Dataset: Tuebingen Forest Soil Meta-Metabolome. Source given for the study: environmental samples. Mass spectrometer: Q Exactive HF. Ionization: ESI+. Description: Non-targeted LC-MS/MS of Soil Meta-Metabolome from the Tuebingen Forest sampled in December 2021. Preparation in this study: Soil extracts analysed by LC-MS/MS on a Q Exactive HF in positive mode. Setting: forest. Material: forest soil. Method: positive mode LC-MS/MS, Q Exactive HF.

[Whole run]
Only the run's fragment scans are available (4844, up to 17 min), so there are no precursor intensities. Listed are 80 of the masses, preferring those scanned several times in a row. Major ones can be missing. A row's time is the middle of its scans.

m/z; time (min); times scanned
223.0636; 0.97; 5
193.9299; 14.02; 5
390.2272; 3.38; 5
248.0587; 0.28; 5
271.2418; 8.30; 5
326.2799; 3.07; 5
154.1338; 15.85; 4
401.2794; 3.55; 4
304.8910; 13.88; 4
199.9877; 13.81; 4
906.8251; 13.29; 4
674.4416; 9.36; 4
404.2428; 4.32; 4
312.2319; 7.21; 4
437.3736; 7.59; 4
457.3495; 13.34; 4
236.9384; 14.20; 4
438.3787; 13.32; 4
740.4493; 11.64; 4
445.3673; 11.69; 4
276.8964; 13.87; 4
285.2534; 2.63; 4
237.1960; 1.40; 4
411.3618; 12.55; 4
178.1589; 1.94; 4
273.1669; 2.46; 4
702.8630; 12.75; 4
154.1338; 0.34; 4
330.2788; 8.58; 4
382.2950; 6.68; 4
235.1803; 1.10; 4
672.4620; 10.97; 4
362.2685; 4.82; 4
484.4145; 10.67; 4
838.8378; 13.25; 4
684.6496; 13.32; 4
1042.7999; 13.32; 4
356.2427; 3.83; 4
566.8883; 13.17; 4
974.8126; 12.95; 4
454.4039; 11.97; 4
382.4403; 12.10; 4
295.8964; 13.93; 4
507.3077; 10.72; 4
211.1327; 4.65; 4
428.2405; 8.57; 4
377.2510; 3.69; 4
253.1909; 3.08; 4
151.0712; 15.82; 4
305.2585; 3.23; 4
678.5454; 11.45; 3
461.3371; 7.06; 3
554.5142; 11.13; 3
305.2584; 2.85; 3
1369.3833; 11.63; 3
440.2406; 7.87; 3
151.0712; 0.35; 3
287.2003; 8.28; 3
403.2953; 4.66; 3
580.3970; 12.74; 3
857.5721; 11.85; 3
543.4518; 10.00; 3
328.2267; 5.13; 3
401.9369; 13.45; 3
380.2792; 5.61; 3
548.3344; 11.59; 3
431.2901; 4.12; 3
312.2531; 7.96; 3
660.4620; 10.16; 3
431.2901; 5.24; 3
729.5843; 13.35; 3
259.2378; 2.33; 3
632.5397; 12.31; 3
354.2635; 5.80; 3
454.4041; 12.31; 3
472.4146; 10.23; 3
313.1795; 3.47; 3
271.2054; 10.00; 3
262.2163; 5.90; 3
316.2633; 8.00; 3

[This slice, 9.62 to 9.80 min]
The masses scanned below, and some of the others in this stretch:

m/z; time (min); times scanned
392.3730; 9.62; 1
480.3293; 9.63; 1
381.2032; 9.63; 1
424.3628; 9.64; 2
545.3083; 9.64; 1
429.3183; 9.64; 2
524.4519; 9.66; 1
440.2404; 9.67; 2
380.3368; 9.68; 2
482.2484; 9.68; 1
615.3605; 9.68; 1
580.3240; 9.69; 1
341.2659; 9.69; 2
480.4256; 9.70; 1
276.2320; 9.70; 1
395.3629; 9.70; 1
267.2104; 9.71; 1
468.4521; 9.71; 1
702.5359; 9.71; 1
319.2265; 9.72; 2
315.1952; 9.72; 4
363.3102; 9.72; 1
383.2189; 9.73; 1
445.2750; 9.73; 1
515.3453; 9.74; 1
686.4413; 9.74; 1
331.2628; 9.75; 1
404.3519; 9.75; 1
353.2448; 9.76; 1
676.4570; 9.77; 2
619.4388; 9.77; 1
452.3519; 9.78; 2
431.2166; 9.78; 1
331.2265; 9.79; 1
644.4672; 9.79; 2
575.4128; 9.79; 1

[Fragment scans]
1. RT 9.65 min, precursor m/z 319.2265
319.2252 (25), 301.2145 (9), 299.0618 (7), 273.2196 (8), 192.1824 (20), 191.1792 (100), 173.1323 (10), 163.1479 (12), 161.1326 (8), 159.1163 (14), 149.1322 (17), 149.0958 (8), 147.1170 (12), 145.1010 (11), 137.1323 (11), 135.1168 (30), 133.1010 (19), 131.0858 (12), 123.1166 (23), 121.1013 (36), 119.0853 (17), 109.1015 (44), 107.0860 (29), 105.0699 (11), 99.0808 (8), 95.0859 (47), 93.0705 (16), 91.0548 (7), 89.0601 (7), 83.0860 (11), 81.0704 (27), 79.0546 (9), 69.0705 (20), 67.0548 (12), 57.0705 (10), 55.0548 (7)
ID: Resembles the [M+H-H2O]+ spectrum of Obeticholic acid (CCC1C(O)C2C3CCC(C(C)CCC(=O)O)C3(C)CCC2C2(C)CCC(O)CC12, m/z 403.3207); the precursor differs by -C6H12. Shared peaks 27, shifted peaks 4. That gives C20H31O3+. The link is tentative.
Peak assignments:
  67.0548: C5H7+
  69.0705: C5H9+
  79.0546: C6H7+
  81.0704: C6H9+
  83.0860: C6H11+
  91.0548: C7H7+
  93.0705: C7H9+
  95.0859: C7H11+
  105.0699: C8H9+
  107.0860: C8H11+
  109.1015: C8H13+
  119.0853: C9H11+
  137.1323: C10H17+
  149.0958: C10H13O+
  149.1322: C11H17+
  161.1326: C12H17+
  163.1479: C12H19+
  191.1792: C14H23+
  319.2252: C20H31O3+ (precursor)

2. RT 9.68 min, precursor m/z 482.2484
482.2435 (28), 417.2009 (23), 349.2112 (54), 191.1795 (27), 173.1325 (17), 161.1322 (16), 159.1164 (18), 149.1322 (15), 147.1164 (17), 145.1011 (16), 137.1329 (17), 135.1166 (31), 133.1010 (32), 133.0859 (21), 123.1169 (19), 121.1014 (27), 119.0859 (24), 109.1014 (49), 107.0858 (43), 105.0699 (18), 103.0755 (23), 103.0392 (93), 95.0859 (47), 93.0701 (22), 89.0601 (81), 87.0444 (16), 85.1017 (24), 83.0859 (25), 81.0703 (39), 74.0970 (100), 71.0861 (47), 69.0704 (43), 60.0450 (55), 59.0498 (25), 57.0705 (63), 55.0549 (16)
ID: By mass alone: 161.1322 C12H17+, 149.1322 C11H17+, 137.1329 C10H17+, 119.0859 C9H11+, 109.1014 C8H13+, 107.0858 C8H11+, 105.0699 C8H9+, 103.0755 C5H11O2+, 103.0392 C4H7O3+, 95.0859 C7H11+, 93.0701 C7H9+, 89.0601 C4H9O2+, 87.0444 C4H7O2+, 83.0859 C6H11+, 81.0703 C6H9+. Often a marker: 89.0601 (polyethylene glycol unit); isomers are possible. No confident formula. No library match.

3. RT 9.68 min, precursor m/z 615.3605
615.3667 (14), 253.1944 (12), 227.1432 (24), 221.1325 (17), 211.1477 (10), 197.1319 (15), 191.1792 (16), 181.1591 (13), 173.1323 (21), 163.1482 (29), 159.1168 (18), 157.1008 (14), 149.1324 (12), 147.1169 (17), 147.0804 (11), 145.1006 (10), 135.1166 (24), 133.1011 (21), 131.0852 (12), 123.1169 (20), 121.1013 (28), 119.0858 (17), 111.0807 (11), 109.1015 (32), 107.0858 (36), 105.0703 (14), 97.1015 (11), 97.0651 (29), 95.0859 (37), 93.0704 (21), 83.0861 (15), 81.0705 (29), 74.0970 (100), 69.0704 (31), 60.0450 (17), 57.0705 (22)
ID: By mass alone: 163.1482 C12H19+, 149.1324 C11H17+, 119.0858 C9H11+, 111.0807 C7H11O+, 109.1015 C8H13+, 107.0858 C8H11+, 105.0703 C8H9+, 97.1015 C7H13+, 97.0651 C6H9O+, 95.0859 C7H11+. No confident formula. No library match.

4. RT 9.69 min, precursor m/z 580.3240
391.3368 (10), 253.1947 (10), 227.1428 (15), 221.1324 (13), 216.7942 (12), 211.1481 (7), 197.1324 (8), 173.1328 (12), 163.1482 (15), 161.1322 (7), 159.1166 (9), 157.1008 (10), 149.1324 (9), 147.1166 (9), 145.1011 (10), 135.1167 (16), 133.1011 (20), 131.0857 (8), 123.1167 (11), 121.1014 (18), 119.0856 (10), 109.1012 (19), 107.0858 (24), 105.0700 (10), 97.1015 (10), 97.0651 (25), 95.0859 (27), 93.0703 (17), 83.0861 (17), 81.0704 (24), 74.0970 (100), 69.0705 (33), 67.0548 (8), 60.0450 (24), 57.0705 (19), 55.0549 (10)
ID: By mass alone: 163.1482 C12H19+, 161.1322 C12H17+, 157.1008 C12H13+, 149.1324 C11H17+, 119.0856 C9H11+, 109.1012 C8H13+, 107.0858 C8H11+, 105.0700 C8H9+, 97.1015 C7H13+, 97.0651 C6H9O+, 95.0859 C7H11+, 93.0703 C7H9+, 81.0704 C6H9+. No confident formula. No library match.

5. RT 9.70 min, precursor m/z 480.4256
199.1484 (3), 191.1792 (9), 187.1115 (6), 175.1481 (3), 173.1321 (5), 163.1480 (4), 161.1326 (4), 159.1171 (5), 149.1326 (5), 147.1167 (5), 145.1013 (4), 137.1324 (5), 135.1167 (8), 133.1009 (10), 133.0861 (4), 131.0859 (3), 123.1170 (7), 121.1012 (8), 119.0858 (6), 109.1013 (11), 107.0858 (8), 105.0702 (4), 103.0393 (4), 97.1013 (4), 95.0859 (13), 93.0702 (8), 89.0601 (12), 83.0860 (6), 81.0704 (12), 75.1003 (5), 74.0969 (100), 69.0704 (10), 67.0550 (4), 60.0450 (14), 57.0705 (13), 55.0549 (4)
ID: Best ion formula, uncertain: C26H58NO6+. Likely class: Organooxygen compounds. This scan alone may not settle the call.
Peak assignments:
  57.0705: C4H9+
  67.0550: C5H7+
  69.0704: C5H9+
  81.0704: C6H9+
  83.0860: C6H11+
  93.0702: C7H9+
  95.0859: C7H11+
  105.0702: C8H9+
  107.0858: C8H11+
  109.1013: C8H13+
  119.0858: C9H11+
  137.1324: C10H17+
  149.1326: C11H17+
  163.1480: C12H19+
  191.1792: C14H23+

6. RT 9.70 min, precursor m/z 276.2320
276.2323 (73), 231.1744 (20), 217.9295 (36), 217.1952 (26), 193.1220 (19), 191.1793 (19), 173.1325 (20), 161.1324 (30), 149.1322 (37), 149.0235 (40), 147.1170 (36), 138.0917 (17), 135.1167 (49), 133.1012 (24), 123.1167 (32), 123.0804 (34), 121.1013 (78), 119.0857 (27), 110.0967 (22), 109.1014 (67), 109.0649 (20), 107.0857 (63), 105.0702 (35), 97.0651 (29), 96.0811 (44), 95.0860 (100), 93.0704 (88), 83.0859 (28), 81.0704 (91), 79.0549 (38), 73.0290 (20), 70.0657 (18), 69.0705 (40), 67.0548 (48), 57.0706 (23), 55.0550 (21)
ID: Best ion formula, uncertain: C18H30NO+.
Peak assignments:
  55.0550: C4H7+
  57.0706: C4H9+
  67.0548: C5H7+
  69.0705: C5H9+
  70.0657: C4H8N+
  79.0549: C6H7+
  81.0704: C6H9+
  83.0859: C6H11+
  93.0704: C7H9+
  95.0860: C7H11+
  96.0811: C6H10N+
  97.0651: C6H9O+
  105.0702: C8H9+
  107.0857: C8H11+
  109.0649: C7H9O+
  109.1014: C8H13+
  110.0967: C7H12N+
  119.0857: C9H11+
  123.0804: C8H11O+
  138.0917: C8H12NO+
  149.1322: C11H17+
  161.1324: C12H17+
  191.1793: C14H23+
  217.1952: C16H25+
  231.1744: C16H23O+
  276.2323: C18H30NO+ (precursor)

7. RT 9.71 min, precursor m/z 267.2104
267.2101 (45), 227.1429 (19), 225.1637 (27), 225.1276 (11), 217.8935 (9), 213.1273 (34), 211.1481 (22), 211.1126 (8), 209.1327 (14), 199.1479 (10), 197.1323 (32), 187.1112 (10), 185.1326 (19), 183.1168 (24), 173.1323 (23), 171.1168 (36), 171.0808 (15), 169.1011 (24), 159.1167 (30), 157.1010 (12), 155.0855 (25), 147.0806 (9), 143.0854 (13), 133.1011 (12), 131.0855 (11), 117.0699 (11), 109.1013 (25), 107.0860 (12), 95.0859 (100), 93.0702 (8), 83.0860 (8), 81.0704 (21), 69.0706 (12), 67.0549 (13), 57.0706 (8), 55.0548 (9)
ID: Ion formula C20H27+; adduct and structure open.
Peak assignments:
  55.0548: C4H7+
  57.0706: C4H9+
  67.0549: C5H7+
  69.0706: C5H9+
  81.0704: C6H9+
  83.0860: C6H11+
  93.0702: C7H9+
  95.0859: C7H11+
  107.0860: C8H11+
  109.1013: C8H13+
  117.0699: C9H9+
  143.0854: C11H11+
  155.0855: C12H11+
  157.1010: C12H13+
  169.1011: C13H13+
  171.1168: C13H15+
  183.1168: C14H15+
  185.1326: C14H17+
  197.1323: C15H17+
  199.1479: C15H19+
  209.1327: C16H17+
  211.1481: C16H19+
  225.1637: C17H21+
  267.2101: C20H27+ (precursor)

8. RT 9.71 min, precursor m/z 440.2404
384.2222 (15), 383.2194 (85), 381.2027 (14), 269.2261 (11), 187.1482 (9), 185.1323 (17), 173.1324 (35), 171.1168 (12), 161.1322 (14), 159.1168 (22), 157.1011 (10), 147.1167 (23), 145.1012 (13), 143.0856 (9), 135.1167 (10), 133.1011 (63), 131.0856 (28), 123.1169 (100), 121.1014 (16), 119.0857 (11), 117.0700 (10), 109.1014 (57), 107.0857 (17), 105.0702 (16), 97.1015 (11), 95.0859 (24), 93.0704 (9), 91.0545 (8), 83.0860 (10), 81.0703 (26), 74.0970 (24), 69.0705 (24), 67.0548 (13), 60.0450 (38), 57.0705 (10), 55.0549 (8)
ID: Ion formula C24H35NNaO5+; adduct and structure open. Another ion of the same compound would help confirm this.
Peak assignments:
  55.0549: C4H7+
  57.0705: C4H9+
  60.0450: C2H6NO+
  67.0548: C5H7+
  69.0705: C5H9+
  74.0970: C4H12N+
  81.0703: C6H9+
  83.0860: C6H11+
  91.0545: C7H7+
  93.0704: C7H9+
  95.0859: C7H11+
  97.1015: C7H13+
  105.0702: C8H9+
  107.0857: C8H11+
  109.1014: C8H13+
  117.0700: C9H9+
  119.0857: C9H11+
  143.0856: C11H11+
  157.1011: C12H13+
  161.1322: C12H17+
  171.1168: C13H15+
  185.1323: C14H17+
  187.1482: C14H19+
  269.2261: C20H29+
  381.2027: C22H30NaO4+
  383.2194: C22H32NaO4+

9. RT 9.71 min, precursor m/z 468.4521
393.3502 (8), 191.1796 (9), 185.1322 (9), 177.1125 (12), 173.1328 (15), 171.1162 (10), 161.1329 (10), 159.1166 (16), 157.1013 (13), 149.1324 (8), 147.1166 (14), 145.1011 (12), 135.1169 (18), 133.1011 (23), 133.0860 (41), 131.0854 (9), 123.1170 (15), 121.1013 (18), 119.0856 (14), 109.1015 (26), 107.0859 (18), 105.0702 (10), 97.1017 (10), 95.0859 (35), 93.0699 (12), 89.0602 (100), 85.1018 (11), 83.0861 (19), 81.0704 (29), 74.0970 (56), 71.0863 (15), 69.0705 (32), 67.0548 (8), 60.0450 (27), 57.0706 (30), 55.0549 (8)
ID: By mass alone: 161.1329 C12H17+, 157.1013 C12H13+, 149.1324 C11H17+, 119.0856 C9H11+, 109.1015 C8H13+, 107.0859 C8H11+, 105.0702 C8H9+, 97.1017 C7H13+, 95.0859 C7H11+, 93.0699 C7H9+, 89.0602 C4H9O2+, 81.0704 C6H9+. Often a marker: 89.0602 (polyethylene glycol unit); isomers are possible. No confident formula. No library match.

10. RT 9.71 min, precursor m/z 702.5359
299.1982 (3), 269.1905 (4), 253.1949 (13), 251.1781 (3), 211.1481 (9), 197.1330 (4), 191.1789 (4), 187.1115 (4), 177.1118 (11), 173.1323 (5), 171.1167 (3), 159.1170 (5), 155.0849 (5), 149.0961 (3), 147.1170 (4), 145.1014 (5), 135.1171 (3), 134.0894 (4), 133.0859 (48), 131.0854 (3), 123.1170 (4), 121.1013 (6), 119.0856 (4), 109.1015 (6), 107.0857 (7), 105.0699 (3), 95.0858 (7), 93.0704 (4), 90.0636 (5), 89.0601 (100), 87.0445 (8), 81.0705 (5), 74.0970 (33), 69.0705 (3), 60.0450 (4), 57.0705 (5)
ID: Best ion formula, uncertain: C35H76NO12+.
Peak assignments:
  57.0705: C4H9+
  81.0705: C6H9+
  87.0445: C4H7O2+
  89.0601: C4H9O2+
  93.0704: C7H9+
  95.0858: C7H11+
  107.0857: C8H11+
  109.1015: C8H13+
  155.0849: C12H11+
  177.1118: C8H17O4+
  197.1330: C15H17+
  211.1481: C16H19+
  253.1949: C19H25+

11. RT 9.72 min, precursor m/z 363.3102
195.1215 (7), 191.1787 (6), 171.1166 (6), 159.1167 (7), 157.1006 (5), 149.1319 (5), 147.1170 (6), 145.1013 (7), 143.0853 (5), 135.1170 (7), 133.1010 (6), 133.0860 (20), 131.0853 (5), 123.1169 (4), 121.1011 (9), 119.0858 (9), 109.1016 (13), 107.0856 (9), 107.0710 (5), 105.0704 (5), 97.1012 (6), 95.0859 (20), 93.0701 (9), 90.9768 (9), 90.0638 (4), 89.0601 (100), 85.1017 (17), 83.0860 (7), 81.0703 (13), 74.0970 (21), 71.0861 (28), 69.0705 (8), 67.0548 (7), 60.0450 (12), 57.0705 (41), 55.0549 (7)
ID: [M+H]+ of C20H42O5; probably 3,6,9,12-Tetraoxatetracosan-1-ol, CCCCCCCCCCCCOCCOCCOCCOCCO or a near isomer. Likely class: Organooxygen compounds. This scan alone may not settle the call.
Peak assignments:
  55.0549: C4H7+
  57.0705: C4H9+
  67.0548: C5H7+
  69.0705: C5H9+
  71.0861: C5H11+
  81.0703: C6H9+
  83.0860: C6H11+
  85.1017: C6H13+
  93.0701: C7H9+
  95.0859: C7H11+
  97.1012: C7H13+
  105.0704: C8H9+
  107.0710: C4H11O3+
  107.0856: C8H11+
  109.1016: C8H13+
  119.0858: C9H11+
  149.1319: C11H17+
  191.1787: C14H23+

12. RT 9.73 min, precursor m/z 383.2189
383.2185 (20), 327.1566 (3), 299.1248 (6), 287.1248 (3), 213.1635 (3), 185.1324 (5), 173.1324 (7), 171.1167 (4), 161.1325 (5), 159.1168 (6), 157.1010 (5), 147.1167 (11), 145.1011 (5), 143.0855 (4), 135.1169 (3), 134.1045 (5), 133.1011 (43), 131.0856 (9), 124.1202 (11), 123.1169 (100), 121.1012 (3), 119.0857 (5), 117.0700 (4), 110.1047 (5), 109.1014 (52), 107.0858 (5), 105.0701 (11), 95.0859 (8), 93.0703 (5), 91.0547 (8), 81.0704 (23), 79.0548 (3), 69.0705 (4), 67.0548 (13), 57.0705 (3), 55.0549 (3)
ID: Best ion formula, uncertain: C22H32NaO4+.
Peak assignments:
  67.0548: C5H7+
  69.0705: C5H9+
  81.0704: C6H9+
  91.0547: C7H7+
  93.0703: C7H9+
  95.0859: C7H11+
  105.0701: C8H9+
  107.0858: C8H11+
  109.1014: C8H13+
  119.0857: C9H11+
  157.1010: C12H13+
  161.1325: C12H17+
  171.1167: C13H15+
  185.1324: C14H17+
  299.1248: C16H20NaO4+
  383.2185: C22H32NaO4+ (precursor)

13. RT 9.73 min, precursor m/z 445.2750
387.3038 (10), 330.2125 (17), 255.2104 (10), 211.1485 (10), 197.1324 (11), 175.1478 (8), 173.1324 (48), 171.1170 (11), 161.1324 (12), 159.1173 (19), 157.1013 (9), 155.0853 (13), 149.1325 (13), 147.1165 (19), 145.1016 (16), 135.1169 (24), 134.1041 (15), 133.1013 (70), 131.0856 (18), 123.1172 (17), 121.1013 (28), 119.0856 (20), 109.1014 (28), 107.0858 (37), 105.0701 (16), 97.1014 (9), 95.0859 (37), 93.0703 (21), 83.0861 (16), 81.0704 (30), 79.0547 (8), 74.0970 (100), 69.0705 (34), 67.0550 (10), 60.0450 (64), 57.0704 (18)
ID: By mass alone: 171.1170 C13H15+, 161.1324 C12H17+, 157.1013 C12H13+, 155.0853 C12H11+, 149.1325 C11H17+, 119.0856 C9H11+, 109.1014 C8H13+, 107.0858 C8H11+, 105.0701 C8H9+, 97.1014 C7H13+, 95.0859 C7H11+, 93.0703 C7H9+, 81.0704 C6H9+, 79.0547 C6H7+. No confident formula. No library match.

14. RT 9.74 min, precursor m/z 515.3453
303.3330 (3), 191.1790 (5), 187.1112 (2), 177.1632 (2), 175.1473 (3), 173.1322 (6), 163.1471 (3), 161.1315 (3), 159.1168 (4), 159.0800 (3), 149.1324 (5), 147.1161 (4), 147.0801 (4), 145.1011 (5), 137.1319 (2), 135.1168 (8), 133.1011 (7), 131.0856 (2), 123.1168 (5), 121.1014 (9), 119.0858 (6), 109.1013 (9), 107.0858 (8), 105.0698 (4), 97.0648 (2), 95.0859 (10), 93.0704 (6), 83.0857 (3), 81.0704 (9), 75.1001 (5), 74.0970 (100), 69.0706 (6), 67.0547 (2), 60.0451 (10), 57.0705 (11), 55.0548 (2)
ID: By mass alone: 119.0858 C9H11+, 109.1013 C8H13+, 107.0858 C8H11+, 95.0859 C7H11+, 81.0704 C6H9+. No confident formula. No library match.

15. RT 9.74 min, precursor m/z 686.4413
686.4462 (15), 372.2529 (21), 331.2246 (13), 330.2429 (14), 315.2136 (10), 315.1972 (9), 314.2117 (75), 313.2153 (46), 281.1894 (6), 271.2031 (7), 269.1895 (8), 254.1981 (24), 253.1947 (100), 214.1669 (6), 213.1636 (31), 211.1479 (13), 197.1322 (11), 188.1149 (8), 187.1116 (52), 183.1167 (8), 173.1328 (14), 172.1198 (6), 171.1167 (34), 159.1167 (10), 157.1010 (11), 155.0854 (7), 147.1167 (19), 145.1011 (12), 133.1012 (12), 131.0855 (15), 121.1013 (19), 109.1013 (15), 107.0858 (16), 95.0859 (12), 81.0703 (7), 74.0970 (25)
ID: By mass alone: 171.1167 C13H15+, 157.1010 C12H13+, 155.0854 C12H11+, 109.1013 C8H13+, 107.0858 C8H11+, 95.0859 C7H11+, 81.0703 C6H9+. No confident formula. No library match.

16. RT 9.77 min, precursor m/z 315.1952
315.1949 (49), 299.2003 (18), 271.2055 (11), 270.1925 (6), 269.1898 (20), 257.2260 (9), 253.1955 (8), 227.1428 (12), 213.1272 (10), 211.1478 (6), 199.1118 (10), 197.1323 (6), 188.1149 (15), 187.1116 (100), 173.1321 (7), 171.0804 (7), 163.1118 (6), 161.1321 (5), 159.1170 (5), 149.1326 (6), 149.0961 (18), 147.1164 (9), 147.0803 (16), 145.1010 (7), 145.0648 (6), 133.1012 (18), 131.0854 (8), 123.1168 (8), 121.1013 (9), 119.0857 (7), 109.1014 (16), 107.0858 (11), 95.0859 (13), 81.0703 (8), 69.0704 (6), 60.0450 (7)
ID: Ion formula C20H27O3+; adduct and structure open.
Peak assignments:
  69.0704: C5H9+
  81.0703: C6H9+
  95.0859: C7H11+
  107.0858: C8H11+
  109.1014: C8H13+
  119.0857: C9H11+
  145.0648: C10H9O+
  147.0803: C10H11O+
  149.0961: C10H13O+
  149.1326: C11H17+
  161.1321: C12H17+
  163.1118: C11H15O+
  171.0804: C12H11O+
  187.1116: C13H15O+
  197.1323: C15H17+
  199.1118: C14H15O+
  211.1478: C16H19+
  213.1272: C15H17O+
  227.1428: C16H19O+
  253.1955: C19H25+
  269.1898: C19H25O+
  271.2055: C19H27O+
  315.1949: C20H27O3+ (precursor)

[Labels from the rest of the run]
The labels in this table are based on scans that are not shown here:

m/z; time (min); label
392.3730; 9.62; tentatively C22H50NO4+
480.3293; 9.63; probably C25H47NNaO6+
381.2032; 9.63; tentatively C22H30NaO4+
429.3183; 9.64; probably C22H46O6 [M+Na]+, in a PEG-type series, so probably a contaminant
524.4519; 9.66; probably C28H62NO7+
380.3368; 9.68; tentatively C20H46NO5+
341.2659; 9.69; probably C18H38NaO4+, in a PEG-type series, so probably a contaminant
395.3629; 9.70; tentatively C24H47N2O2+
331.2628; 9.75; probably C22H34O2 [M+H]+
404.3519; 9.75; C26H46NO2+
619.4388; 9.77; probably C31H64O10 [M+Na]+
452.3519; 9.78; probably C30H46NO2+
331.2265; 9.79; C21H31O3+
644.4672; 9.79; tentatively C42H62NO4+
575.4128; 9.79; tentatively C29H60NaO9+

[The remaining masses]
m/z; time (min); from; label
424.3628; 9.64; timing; probably [M+NH4]+ of the molecule that gives 429.3183 (C22H46O6), in a PEG-type series, so probably a contaminant
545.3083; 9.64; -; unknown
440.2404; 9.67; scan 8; probably C24H35NNaO5+
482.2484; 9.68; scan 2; unknown
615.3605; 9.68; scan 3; unknown
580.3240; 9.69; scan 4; unknown
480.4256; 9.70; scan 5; tentatively C26H58NO6+
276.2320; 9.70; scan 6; tentatively C18H30NO+
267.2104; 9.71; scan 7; C20H27+
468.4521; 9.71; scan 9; unknown
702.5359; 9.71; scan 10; tentatively C35H76NO12+
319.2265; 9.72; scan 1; C20H31O3+
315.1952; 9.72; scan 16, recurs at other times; C20H27O3+ (perhaps background, or a peak's tail)
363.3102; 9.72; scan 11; likely 3,6,9,12-Tetraoxatetracosan-1-ol or an isomer, C20H42O5 [M+H]+, usually a lab contaminant
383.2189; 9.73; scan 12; tentatively C22H32NaO4+
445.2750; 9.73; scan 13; unknown
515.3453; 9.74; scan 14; unknown
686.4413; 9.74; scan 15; unknown
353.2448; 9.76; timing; probably [M+Na]+ of the molecule that gives 331.2628 (C22H34O2)
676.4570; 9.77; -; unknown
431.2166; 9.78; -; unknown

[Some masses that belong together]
- At 9.64 min, 2 masses probably come from one molecule, C22H46O6, in a PEG-type series, so probably a contaminant: 429.3183 [M+Na]+ and 424.3628 [M+NH4]+.
- At 9.75 min, 2 masses probably come from one molecule, C22H34O2: 331.2628 [M+H]+ and 353.2448 [M+Na]+.